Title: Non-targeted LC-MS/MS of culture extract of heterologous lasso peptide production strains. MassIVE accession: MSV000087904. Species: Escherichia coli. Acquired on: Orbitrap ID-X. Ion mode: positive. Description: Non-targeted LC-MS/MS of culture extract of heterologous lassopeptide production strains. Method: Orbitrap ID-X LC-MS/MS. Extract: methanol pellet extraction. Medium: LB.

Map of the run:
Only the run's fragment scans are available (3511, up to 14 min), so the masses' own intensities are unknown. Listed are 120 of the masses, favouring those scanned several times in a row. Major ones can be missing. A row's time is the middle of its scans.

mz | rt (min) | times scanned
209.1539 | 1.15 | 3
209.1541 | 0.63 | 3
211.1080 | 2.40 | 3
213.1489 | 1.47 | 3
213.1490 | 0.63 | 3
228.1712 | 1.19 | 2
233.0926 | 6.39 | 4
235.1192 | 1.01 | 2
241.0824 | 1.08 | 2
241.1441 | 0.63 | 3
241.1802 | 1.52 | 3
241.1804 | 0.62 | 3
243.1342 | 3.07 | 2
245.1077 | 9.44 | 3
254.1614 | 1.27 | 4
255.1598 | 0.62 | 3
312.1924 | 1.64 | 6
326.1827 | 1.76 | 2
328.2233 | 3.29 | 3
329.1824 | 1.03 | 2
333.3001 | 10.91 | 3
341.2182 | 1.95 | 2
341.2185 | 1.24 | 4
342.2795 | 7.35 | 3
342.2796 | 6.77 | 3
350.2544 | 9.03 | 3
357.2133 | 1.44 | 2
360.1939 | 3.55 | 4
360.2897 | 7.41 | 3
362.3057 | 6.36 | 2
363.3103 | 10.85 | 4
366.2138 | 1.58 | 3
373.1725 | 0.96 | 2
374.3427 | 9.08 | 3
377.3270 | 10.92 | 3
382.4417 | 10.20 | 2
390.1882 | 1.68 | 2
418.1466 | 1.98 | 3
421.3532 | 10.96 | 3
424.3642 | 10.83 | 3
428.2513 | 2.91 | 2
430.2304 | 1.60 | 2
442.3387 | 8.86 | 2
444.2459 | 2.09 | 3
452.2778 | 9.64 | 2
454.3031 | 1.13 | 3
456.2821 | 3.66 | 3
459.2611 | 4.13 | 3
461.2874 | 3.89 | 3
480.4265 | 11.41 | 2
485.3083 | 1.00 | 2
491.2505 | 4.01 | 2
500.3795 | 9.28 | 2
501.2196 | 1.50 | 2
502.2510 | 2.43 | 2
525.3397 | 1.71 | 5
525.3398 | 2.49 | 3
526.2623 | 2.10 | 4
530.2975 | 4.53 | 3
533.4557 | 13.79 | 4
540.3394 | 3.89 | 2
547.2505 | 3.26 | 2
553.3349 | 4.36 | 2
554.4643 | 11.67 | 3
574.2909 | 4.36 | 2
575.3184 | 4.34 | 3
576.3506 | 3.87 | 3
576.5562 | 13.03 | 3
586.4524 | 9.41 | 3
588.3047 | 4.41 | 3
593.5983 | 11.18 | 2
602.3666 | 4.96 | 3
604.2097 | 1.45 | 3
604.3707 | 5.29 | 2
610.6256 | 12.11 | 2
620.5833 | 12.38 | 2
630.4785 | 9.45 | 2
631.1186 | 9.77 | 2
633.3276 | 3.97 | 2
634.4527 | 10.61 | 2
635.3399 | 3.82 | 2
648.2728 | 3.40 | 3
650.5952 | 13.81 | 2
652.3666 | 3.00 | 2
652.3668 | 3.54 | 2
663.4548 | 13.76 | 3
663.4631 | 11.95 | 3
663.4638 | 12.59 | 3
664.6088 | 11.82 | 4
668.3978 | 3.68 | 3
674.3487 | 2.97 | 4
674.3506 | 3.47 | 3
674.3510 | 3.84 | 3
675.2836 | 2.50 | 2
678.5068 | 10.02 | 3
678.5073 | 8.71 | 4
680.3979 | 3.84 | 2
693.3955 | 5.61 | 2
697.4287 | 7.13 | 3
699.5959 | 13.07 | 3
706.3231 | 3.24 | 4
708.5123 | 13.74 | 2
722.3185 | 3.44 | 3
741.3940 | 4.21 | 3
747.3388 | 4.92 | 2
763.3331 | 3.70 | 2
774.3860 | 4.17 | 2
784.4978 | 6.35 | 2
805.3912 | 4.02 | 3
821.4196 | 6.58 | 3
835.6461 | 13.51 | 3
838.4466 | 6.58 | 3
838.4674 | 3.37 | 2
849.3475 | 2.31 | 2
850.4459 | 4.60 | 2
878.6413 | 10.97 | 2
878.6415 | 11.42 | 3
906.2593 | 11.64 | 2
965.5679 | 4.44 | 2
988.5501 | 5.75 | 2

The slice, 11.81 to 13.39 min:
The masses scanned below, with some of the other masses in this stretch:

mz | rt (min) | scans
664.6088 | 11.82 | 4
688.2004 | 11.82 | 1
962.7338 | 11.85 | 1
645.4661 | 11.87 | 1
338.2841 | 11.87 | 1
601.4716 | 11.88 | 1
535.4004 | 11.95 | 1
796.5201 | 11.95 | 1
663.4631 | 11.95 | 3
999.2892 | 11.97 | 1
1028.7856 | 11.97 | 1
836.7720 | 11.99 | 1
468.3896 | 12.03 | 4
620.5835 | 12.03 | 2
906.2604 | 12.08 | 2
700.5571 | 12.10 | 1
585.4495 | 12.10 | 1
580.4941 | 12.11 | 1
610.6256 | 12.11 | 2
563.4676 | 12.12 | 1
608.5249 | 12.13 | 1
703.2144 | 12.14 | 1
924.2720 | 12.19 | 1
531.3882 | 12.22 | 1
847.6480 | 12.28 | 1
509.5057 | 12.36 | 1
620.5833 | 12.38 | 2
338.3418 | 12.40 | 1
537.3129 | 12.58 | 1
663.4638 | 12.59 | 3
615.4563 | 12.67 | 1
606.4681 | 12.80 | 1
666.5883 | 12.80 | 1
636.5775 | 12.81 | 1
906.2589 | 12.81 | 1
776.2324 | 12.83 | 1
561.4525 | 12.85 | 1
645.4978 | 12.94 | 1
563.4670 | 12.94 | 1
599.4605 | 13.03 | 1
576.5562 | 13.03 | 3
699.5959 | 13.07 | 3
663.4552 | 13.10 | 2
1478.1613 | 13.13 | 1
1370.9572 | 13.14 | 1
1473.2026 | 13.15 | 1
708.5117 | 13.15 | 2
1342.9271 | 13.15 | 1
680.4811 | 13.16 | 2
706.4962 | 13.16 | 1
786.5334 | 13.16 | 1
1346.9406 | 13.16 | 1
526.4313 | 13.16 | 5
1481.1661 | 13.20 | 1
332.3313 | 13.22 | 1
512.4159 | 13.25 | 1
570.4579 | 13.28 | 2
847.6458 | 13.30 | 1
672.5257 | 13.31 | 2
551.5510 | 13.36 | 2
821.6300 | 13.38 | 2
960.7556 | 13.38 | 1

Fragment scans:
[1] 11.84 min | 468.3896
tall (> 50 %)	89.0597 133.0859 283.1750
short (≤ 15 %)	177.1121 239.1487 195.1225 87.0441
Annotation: Ion C24H54NO7+, likely [M+NH4]+ of C24H50O7; structure open. Class: Organooxygen compounds.
Peaks: m/z 283.1750 C12H27O7+; m/z 239.1487 C10H23O6+; m/z 195.1225 C8H19O5+
Candidates for C24H50O7 [M+NH4]+, with the chance of each: Hexaethylene glycol monododecyl ether, CCCCCCCCCCCCOCCOCCOCCOCCOCCOCCO (0.38); CCCCCCCCCCC(C)OCCOCCOCCOCCOCCOCCO (in silico) (0.05); other (0.57)

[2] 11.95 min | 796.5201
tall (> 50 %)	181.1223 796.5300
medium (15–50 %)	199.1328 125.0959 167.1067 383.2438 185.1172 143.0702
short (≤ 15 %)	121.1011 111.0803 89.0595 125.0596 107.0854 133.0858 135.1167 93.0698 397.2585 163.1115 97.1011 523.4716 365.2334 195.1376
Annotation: [M+NH4]+ of Trinactin (C43H70O12); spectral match. CCC1CC2CCC(O2)C(C)C(=O)OC(CC)CC2CCC(O2)C(C)C(=O)OC(CC)CC2CCC(O2)C(C)C(=O)OC(C)CC2CCC(O2)C(C)C(=O)O1. (Phenylpropanoids and polyketides / Macrolides and analogues).
Peaks: m/z 397.2585 C22H37O6+; m/z 383.2438 C21H35O6+; m/z 365.2334 C21H33O5+; m/z 199.1328 C11H19O3+; m/z 185.1172 C10H17O3+; m/z 181.1223 C11H17O2+; m/z 167.1067 C10H15O2+; m/z 163.1115 C11H15O+; m/z 143.0702 C7H11O3+; m/z 135.1167 C10H15+; m/z 125.0959 C8H13O+; m/z 121.1011 C9H13+; m/z 111.0803 C7H11O+; m/z 107.0854 C8H11+; m/z 93.0698 C7H9+

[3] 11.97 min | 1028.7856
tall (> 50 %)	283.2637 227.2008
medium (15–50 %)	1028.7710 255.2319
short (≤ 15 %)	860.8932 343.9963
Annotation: Ion formula probably C54H110NO16+.
Peaks: m/z 1028.7710 precursor; m/z 283.2637 C18H35O2+; m/z 255.2319 C16H31O2+; m/z 227.2008 C14H27O2+
Candidates for C54H106O16 [M+NH4]+, with the chance of each: CCCCCCCCCCCCCCCC(=O)OCCOCCOCCOCCOCCOCCOCCOCCOCCOCCOCCOCCOCCOC(=O)CCCCCCCCCCC (in silico) (0.21); other (0.79)

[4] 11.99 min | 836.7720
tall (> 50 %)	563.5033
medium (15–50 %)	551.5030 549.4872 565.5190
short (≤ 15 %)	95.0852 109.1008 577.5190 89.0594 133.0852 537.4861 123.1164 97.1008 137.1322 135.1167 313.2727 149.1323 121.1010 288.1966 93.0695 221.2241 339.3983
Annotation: Level 3: TG 49:1 | C52H98O6 | [M+NH4]+.
Peaks: m/z 577.5190 C37H69O4+; m/z 565.5190 C36H69O4+; m/z 563.5033 C36H67O4+; m/z 551.5030 C35H67O4+; m/z 549.4872 C35H65O4+; m/z 537.4861 C34H65O4+; m/z 123.1164 C9H15+; m/z 109.1008 C8H13+; m/z 97.1008 C7H13+; m/z 95.0852 C7H11+

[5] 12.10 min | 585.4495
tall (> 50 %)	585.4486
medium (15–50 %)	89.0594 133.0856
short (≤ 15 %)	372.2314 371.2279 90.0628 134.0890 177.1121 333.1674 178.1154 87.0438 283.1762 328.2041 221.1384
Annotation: Ion C35H62NaO5+, likely [M+Na]+ of C35H62O5; structure open. This ion alone may not settle the call.
Peaks: m/z 585.4486 precursor; m/z 333.1674 C17H26NaO5+; m/z 87.0438 C4H7O2+

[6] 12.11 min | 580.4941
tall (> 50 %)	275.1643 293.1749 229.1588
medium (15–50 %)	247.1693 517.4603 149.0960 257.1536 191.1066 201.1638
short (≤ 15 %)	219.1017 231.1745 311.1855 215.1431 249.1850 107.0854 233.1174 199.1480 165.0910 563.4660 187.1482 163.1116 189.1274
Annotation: Elutes with scan 5, and together they fit one molecule, C35H62O5, as [M+Na]+ there and [M+NH4]+ here. The ion is then C35H66NO5+.
Peaks: m/z 563.4660 C35H63O5+ (loss of NH3); m/z 517.4603 C34H61O3+ (loss of CH5NO2); m/z 311.1855 C17H27O5+; m/z 293.1749 C17H25O4+; m/z 275.1643 C17H23O3+; m/z 257.1536 C17H21O2+; m/z 249.1850 C16H25O2+; m/z 247.1693 C16H23O2+; m/z 233.1174 C14H17O3+; m/z 231.1745 C16H23O+; m/z 229.1588 C16H21O+; m/z 219.1017 C13H15O3+; m/z 215.1431 C15H19O+; m/z 201.1638 C15H21+; m/z 199.1480 C15H19+; m/z 191.1066 C12H15O2+; m/z 189.1274 C13H17O+; m/z 187.1482 C14H19+; m/z 165.0910 C10H13O2+; m/z 163.1116 C11H15O+; m/z 149.0960 C10H13O+; m/z 107.0854 C8H11+

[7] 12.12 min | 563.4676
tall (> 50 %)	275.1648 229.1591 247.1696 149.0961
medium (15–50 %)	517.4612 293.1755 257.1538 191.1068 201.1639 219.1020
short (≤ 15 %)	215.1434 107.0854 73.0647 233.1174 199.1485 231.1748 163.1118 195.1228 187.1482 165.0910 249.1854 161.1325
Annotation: Elutes with scan 5, and the two masses fit one molecule, C35H62O5, as [M+Na]+ there and [M+H]+ here. That would make the ion C35H63O5+.
Peaks: m/z 517.4612 C34H61O3+ (loss of CH2O2); m/z 293.1755 C17H25O4+; m/z 275.1648 C17H23O3+; m/z 257.1538 C17H21O2+; m/z 249.1854 C16H25O2+; m/z 247.1696 C16H23O2+; m/z 233.1174 C14H17O3+; m/z 231.1748 C16H23O+; m/z 229.1591 C16H21O+; m/z 219.1020 C13H15O3+; m/z 215.1434 C15H19O+; m/z 201.1639 C15H21+; m/z 199.1485 C15H19+; m/z 195.1228 C8H19O5+; m/z 191.1068 C12H15O2+; m/z 187.1482 C14H19+; m/z 165.0910 C10H13O2+; m/z 163.1118 C11H15O+; m/z 161.1325 C12H17+; m/z 149.0961 C10H13O+; m/z 107.0854 C8H11+; m/z 73.0647 C4H9O+

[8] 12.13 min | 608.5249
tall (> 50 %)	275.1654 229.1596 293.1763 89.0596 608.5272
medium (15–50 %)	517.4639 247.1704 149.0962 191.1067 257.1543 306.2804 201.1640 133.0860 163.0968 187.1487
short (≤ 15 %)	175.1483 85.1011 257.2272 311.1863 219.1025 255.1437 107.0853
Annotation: Ion formula probably C37H70NO5+.
Peaks: m/z 608.5272 precursor; m/z 517.4639 C37H59N+•; m/z 311.1863 C17H27O5+; m/z 257.2272 C19H29+; m/z 257.1543 C17H21O2+; m/z 201.1640 C15H21+; m/z 191.1067 C12H15O2+; m/z 187.1487 C14H19+; m/z 175.1483 C13H19+; m/z 163.0968 C7H15O4+; m/z 149.0962 C10H13O+; m/z 107.0853 C8H11+; m/z 85.1011 C6H13+

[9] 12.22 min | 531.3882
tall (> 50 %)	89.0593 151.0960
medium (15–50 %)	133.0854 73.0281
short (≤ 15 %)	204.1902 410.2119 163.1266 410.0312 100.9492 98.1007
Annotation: Ion C27H56NaO8+, likely [M+Na]+ of C27H56O8; structure open. Class: Organooxygen compounds. This ion alone may not settle the call.
Peaks: m/z 151.0960 C6H15O4+; m/z 73.0281 C3H5O2+

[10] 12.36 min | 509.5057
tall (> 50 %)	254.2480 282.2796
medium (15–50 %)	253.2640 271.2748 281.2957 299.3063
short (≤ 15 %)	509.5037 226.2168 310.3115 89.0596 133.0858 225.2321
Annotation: Ion C32H65N2O2+, likely [M+H]+ of C32H64N2O2; structure open. Class: Fatty Acyls.
Peaks: m/z 509.5037 precursor; m/z 310.3115 C20H40NO+; m/z 299.3063 C18H39N2O+; m/z 282.2796 C18H36NO+; m/z 281.2957 C18H37N2+; m/z 271.2748 C16H35N2O+; m/z 254.2480 C16H32NO+; m/z 253.2640 C16H33N2+; m/z 226.2168 C14H28NO+
Candidates for C32H64N2O2 [M+H]+, with the chance of each: N-[2-(tetradecanoylamino)ethyl]hexadecanamide, CCCCCCCCCCCCCCCC(=O)NCCNC(=O)CCCCCCCCCCCCC (0.50); other (0.50)

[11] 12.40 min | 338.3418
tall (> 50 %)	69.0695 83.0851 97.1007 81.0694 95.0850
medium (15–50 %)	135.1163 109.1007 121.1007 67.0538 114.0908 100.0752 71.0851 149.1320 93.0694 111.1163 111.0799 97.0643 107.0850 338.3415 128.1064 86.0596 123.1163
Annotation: FA 22:1 amide, C22H43NO, [M+H]+ (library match). Compound class: fatty acid amide.
Peaks: m/z 338.3415 precursor; m/z 149.1320 C11H17+; m/z 135.1163 C10H15+; m/z 128.1064 C7H14NO+; m/z 123.1163 C9H15+; m/z 121.1007 C9H13+; m/z 114.0908 C6H12NO+; m/z 111.1163 C8H15+; m/z 111.0799 C7H11O+; m/z 109.1007 C8H13+; m/z 107.0850 C8H11+; m/z 100.0752 C5H10NO+; m/z 97.1007 C7H13+; m/z 97.0643 C6H9O+; m/z 95.0850 C7H11+; m/z 93.0694 C7H9+; m/z 86.0596 C4H8NO+; m/z 83.0851 C6H11+; m/z 81.0694 C6H9+; m/z 71.0851 C5H11+; m/z 69.0695 C5H9+; m/z 67.0538 C5H7+

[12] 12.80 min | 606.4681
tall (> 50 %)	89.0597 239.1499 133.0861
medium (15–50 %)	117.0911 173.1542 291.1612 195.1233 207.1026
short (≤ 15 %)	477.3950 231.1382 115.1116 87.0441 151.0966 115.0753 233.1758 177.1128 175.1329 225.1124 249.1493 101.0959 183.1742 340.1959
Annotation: Fragments with one fitting formula: 173.1542 C10H21O2+, 151.0966 C6H15O4+, 133.0861 C6H13O3+, 117.0911 C6H13O2+, 115.1116 C7H15O+, 115.0753 C6H11O2+, 101.0959 C6H13O+, 89.0597 C4H9O2+, 87.0441 C4H7O2+. Commonly read as 133.0861 (polyethylene glycol unit), 89.0597 (polyethylene glycol unit), though other structures fit.

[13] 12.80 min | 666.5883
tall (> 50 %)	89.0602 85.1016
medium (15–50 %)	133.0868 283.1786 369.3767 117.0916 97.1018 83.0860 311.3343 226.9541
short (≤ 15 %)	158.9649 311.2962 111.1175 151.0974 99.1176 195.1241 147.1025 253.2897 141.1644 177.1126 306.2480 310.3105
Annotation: Ion C37H80NO8+, likely [M+NH4]+ of C37H76O8; structure open.
Peaks: m/z 310.3105 C20H40NO+; m/z 253.2897 C18H37+; m/z 151.0974 C6H15O4+; m/z 147.1025 C7H15O3+; m/z 141.1644 C10H21+; m/z 117.0916 C6H13O2+; m/z 111.1175 C8H15+; m/z 99.1176 C7H15+; m/z 97.1018 C7H13+; m/z 85.1016 C6H13+; m/z 83.0860 C6H11+
Candidates for C37H76O8 [M+NH4]+, with the chance of each: CCCCCCCCCCCCCOCCOCCOCCOCCOCCOCCOCCOCCCCCCCCCC (0.15); CCCCCCCCCCCCCCCCCCOCCOCCOCCOCCOCCOCCOCCOCCCCC (0.13); CCCCCCCCCCCCCCCOCCOCCOCCOCCOCCOCCOCCOCCCCCCCC (0.04); other (0.68)

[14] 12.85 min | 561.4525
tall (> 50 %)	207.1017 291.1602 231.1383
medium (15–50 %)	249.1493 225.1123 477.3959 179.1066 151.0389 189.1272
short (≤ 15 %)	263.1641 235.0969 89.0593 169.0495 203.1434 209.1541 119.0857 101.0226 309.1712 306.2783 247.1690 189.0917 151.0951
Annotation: Ion C35H61O5+, likely [M+H]+ of C35H60O5; structure open.
Peaks: m/z 291.1602 C17H23O4+; m/z 263.1641 C16H23O3+; m/z 249.1493 C15H21O3+; m/z 247.1690 C16H23O2+; m/z 235.0969 C13H15O4+; m/z 231.1383 C15H19O2+; m/z 225.1123 C12H17O4+; m/z 209.1541 C13H21O2+; m/z 207.1017 C12H15O3+; m/z 203.1434 C14H19O+; m/z 189.1272 C13H17O+; m/z 179.1066 C11H15O2+; m/z 169.0495 C8H9O4+; m/z 151.0389 C8H7O3+; m/z 119.0857 C9H11+; m/z 101.0226 C4H5O3+

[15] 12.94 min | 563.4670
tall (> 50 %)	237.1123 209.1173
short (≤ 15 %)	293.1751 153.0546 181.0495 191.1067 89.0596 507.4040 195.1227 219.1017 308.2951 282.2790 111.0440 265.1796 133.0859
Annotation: Ion C35H63O5+, likely [M+H]+ of C35H62O5; structure open.
Peaks: m/z 293.1751 C17H25O4+; m/z 237.1123 C13H17O4+; m/z 209.1173 C12H17O3+; m/z 191.1067 C12H15O2+; m/z 181.0495 C9H9O4+; m/z 153.0546 C8H9O3+

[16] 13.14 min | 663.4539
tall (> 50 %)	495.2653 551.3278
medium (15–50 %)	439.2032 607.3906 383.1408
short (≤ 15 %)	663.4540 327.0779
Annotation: Level 2: Tris(2,4-di-tert-butylphenyl)phosphate | C42H63O4P | [M+H]+ | CC(C)(C)c1ccc(OP(=O)(Oc2ccc(C(C)(C)C)cc2C(C)(C)C)Oc2ccc(C(C)(C)C)cc2C(C)(C)C)c(C(C)(C)C)c1. Class: Organic phosphoric acids and derivatives.
Peaks: m/z 663.4540 precursor; m/z 607.3906 C38H56O4P+ (loss of C4H8); m/z 551.3278 C34H48O4P+; m/z 495.2653 C30H40O4P+; m/z 439.2032 C26H32O4P+; m/z 383.1408 C22H24O4P+

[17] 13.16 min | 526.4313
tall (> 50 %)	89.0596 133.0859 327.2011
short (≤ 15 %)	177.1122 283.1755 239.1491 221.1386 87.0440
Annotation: Ion C27H60NO8+, likely [M+NH4]+ of C27H56O8; structure open. Class: Organooxygen compounds.
Peaks: m/z 327.2011 C14H31O8+; m/z 283.1755 C12H27O7+; m/z 239.1491 C10H23O6+
Candidates for C27H56O8 [M+NH4]+, with the chance of each: CCCCCCCCCCCCCOCCOCCOCCOCCOCCOCCOCCO (0.19); CCCCCCCCCCCC(C)OCCOCCOCCOCCOCCOCCOCCO (in silico) (0.10); other (0.71)

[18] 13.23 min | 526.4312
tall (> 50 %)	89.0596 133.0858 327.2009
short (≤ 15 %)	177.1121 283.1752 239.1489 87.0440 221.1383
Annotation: Ion C27H60NO8+, likely [M+NH4]+ of C27H56O8; structure open. Class: Organooxygen compounds.
Peaks: m/z 327.2009 C14H31O8+; m/z 283.1752 C12H27O7+; m/z 239.1489 C10H23O6+
Candidates for C27H56O8 [M+NH4]+, with the chance of each: CCCCCCCCCCCCCOCCOCCOCCOCCOCCOCCOCCO (0.19); CCCCCCCCCCCC(C)OCCOCCOCCOCCOCCOCCOCCO (in silico) (0.10); other (0.71)

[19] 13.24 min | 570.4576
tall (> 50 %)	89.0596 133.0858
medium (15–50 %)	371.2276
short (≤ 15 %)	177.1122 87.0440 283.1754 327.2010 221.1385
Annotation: Ion C29H64NO9+, likely [M+NH4]+ of C29H60O9; structure open. Class: Organooxygen compounds.
Peaks: m/z 371.2276 C16H35O9+; m/z 283.1754 C12H27O7+; m/z 177.1122 C8H17O4+; m/z 133.0858 C6H13O3+; m/z 89.0596 C4H9O2+; m/z 87.0440 C4H7O2+
Candidates for C29H60O9 [M+NH4]+, with the chance of each: CCCCCCCCCCCC(C)OCCOCCOCCOCCOCCOCCOCCOCCO (0.26); CCCCCCCCCCCCCOCCOCCOCCOCCOCCOCCOCCOCCO (0.14); CCCCCCCCCCC(CC)OCCOCCOCCOCCOCCOCCOCCOCCO (in silico) (0.04); CCCCCCC(CCCCCC)OCCOCCOCCOCCOCCOCCOCCOCCO (in silico) (0.03); other (0.53)

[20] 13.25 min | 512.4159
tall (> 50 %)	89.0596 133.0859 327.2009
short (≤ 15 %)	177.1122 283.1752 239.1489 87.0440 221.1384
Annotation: Ion C26H58NO8+, likely [M+NH4]+ of C26H54O8; structure open. Class: Organooxygen compounds.
Peaks: m/z 327.2009 C14H31O8+; m/z 283.1752 C12H27O7+; m/z 239.1489 C10H23O6+; m/z 177.1122 C8H17O4+; m/z 133.0859 C6H13O3+; m/z 89.0596 C4H9O2+

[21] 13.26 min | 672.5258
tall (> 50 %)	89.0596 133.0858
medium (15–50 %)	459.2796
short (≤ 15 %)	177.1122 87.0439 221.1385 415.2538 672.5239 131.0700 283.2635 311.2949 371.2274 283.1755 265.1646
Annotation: Ion C34H74NO11+, likely [M+NH4]+ of C34H70O11; structure open. Class: Organooxygen compounds.
Peaks: m/z 672.5239 precursor; m/z 459.2796 C20H43O11+; m/z 177.1122 C8H17O4+; m/z 133.0858 C6H13O3+; m/z 89.0596 C4H9O2+; m/z 87.0439 C4H7O2+
Candidates for C34H70O11 [M+NH4]+, with the chance of each: CCCCCCCCCCCCCCOCCOCCOCCOCCOCCOCCOCCOCCOCCOCCO (0.28); CCCCCCCCCCCCC(C)OCCOCCOCCOCCOCCOCCOCCOCCOCCOCCO (in silico) (0.05); other (0.67)

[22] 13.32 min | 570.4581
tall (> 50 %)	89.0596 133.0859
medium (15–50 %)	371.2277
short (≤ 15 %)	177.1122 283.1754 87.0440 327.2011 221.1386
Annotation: Ion C29H64NO9+, likely [M+NH4]+ of C29H60O9; structure open. Class: Organooxygen compounds.
Peaks: m/z 371.2277 C16H35O9+; m/z 283.1754 C12H27O7+; m/z 177.1122 C8H17O4+; m/z 133.0859 C6H13O3+; m/z 89.0596 C4H9O2+; m/z 87.0440 C4H7O2+
Candidates for C29H60O9 [M+NH4]+, with the chance of each: CCCCCCCCCCCC(C)OCCOCCOCCOCCOCCOCCOCCOCCO (0.26); CCCCCCCCCCCCCOCCOCCOCCOCCOCCOCCOCCOCCO (0.14); CCCCCCCCCCC(CC)OCCOCCOCCOCCOCCOCCOCCOCCO (in silico) (0.04); CCCCCCC(CCCCCC)OCCOCCOCCOCCOCCOCCOCCOCCO (in silico) (0.03); other (0.53)

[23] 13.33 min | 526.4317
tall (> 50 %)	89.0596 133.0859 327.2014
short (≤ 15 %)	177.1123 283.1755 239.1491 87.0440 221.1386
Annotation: Ion C27H60NO8+, likely [M+NH4]+ of C27H56O8; structure open. Class: Organooxygen compounds.
Peaks: m/z 327.2014 C14H31O8+; m/z 283.1755 C12H27O7+; m/z 239.1491 C10H23O6+
Candidates for C27H56O8 [M+NH4]+, with the chance of each: CCCCCCCCCCCCCOCCOCCOCCOCCOCCOCCOCCO (0.19); CCCCCCCCCCCC(C)OCCOCCOCCOCCOCCOCCOCCO (in silico) (0.10); other (0.71)

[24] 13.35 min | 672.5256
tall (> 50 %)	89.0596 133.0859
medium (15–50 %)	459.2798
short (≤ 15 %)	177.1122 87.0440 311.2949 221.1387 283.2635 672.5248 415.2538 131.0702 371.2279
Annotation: Ion C34H74NO11+, likely [M+NH4]+ of C34H70O11; structure open. Class: Organooxygen compounds.
Peaks: m/z 672.5248 precursor; m/z 459.2798 C20H43O11+; m/z 177.1122 C8H17O4+; m/z 133.0859 C6H13O3+; m/z 89.0596 C4H9O2+; m/z 87.0440 C4H7O2+
Candidates for C34H70O11 [M+NH4]+, with the chance of each: CCCCCCCCCCCCCCOCCOCCOCCOCCOCCOCCOCCOCCOCCOCCO (0.28); CCCCCCCCCCCCC(C)OCCOCCOCCOCCOCCOCCOCCOCCOCCOCCO (in silico) (0.05); other (0.67)

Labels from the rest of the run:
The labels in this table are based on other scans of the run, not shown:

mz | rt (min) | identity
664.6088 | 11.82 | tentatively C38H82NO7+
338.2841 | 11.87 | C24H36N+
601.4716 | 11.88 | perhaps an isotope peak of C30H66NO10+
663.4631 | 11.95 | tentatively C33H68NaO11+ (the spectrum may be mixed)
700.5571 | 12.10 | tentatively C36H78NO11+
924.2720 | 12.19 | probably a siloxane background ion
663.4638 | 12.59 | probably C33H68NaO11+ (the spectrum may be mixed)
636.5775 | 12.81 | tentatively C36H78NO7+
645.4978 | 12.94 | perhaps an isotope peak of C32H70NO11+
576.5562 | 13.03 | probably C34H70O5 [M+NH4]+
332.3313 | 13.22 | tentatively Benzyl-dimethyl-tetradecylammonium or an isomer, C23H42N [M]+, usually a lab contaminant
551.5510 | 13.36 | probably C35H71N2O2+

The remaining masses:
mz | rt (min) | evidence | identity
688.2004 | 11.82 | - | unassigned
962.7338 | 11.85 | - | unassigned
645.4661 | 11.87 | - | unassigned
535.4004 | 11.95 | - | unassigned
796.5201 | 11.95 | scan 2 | putatively Trinactin, C43H70O12 [M+NH4]+
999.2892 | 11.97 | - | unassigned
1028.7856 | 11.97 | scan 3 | tentatively C54H110NO16+
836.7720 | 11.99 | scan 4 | TG 49:1, C52H98O6 [M+NH4]+
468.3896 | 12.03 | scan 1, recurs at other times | probably C24H50O7 [M+NH4]+ (perhaps background, or a peak's tail)
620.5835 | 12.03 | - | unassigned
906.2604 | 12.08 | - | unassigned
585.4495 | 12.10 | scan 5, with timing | probably [M+Na]+ of the molecule that gives 563.4676 (C35H62O5)
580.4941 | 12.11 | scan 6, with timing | probably [M+NH4]+ of the molecule that gives 563.4676 (C35H62O5)
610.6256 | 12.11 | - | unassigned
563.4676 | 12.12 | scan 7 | probably C35H62O5 [M+H]+
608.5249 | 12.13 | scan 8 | tentatively C37H70NO5+
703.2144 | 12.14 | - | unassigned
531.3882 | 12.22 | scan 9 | probably C27H56O8 [M+Na]+
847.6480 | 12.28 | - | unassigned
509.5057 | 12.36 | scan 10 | probably C32H64N2O2 [M+H]+
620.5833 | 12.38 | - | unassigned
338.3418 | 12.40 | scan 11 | putatively FA 22:1 amide, C22H43NO [M+H]+, usually a lab contaminant
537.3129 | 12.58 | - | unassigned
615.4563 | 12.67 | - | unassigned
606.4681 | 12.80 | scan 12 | unassigned
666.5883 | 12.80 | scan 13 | probably C37H76O8 [M+NH4]+
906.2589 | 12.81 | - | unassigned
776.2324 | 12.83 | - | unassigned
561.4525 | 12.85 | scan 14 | probably C35H60O5 [M+H]+
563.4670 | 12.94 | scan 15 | probably C35H62O5 [M+H]+
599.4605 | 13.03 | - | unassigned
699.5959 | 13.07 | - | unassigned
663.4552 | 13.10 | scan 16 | putatively Tris(2,4-di-tert-butylphenyl)phosphate, C42H63O4P [M+H]+, usually a lab contaminant
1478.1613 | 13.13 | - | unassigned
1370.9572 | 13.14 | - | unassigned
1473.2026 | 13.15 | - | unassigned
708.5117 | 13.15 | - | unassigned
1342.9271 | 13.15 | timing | probably [2M+NH4]+ of the molecule that gives 663.4552 (putatively Tris(2,4-di-tert-butylphenyl)phosphate), usually a lab contaminant
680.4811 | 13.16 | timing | probably [M+NH4]+ of the molecule that gives 663.4552 (putatively Tris(2,4-di-tert-butylphenyl)phosphate), usually a lab contaminant
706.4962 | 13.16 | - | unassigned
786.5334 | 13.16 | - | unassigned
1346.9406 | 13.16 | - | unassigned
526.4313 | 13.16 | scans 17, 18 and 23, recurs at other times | probably C27H56O8 [M+NH4]+ (perhaps background, or a peak's tail)
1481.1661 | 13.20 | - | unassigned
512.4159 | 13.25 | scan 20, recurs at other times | probably C26H54O8 [M+NH4]+ (perhaps background, or a peak's tail)
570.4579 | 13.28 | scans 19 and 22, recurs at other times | probably C29H60O9 [M+NH4]+ (perhaps background, or a peak's tail)
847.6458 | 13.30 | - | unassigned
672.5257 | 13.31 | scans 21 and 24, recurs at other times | probably C34H70O11 [M+NH4]+ (perhaps background, or a peak's tail)
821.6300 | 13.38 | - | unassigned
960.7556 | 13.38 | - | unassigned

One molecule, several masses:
- At 12.12 min, 3 masses probably come from one molecule, C35H62O5: 563.4676 [M+H]+, 585.4495 [M+Na]+ and 580.4941 [M+NH4]+.
- At 13.10 min, 3 masses probably come from one molecule, putatively Tris(2,4-di-tert-butylphenyl)phosphate (C42H63O4P), usually a lab contaminant: 663.4552 [M+H]+, 680.4811 [M+NH4]+ and 1342.9271 [2M+NH4]+.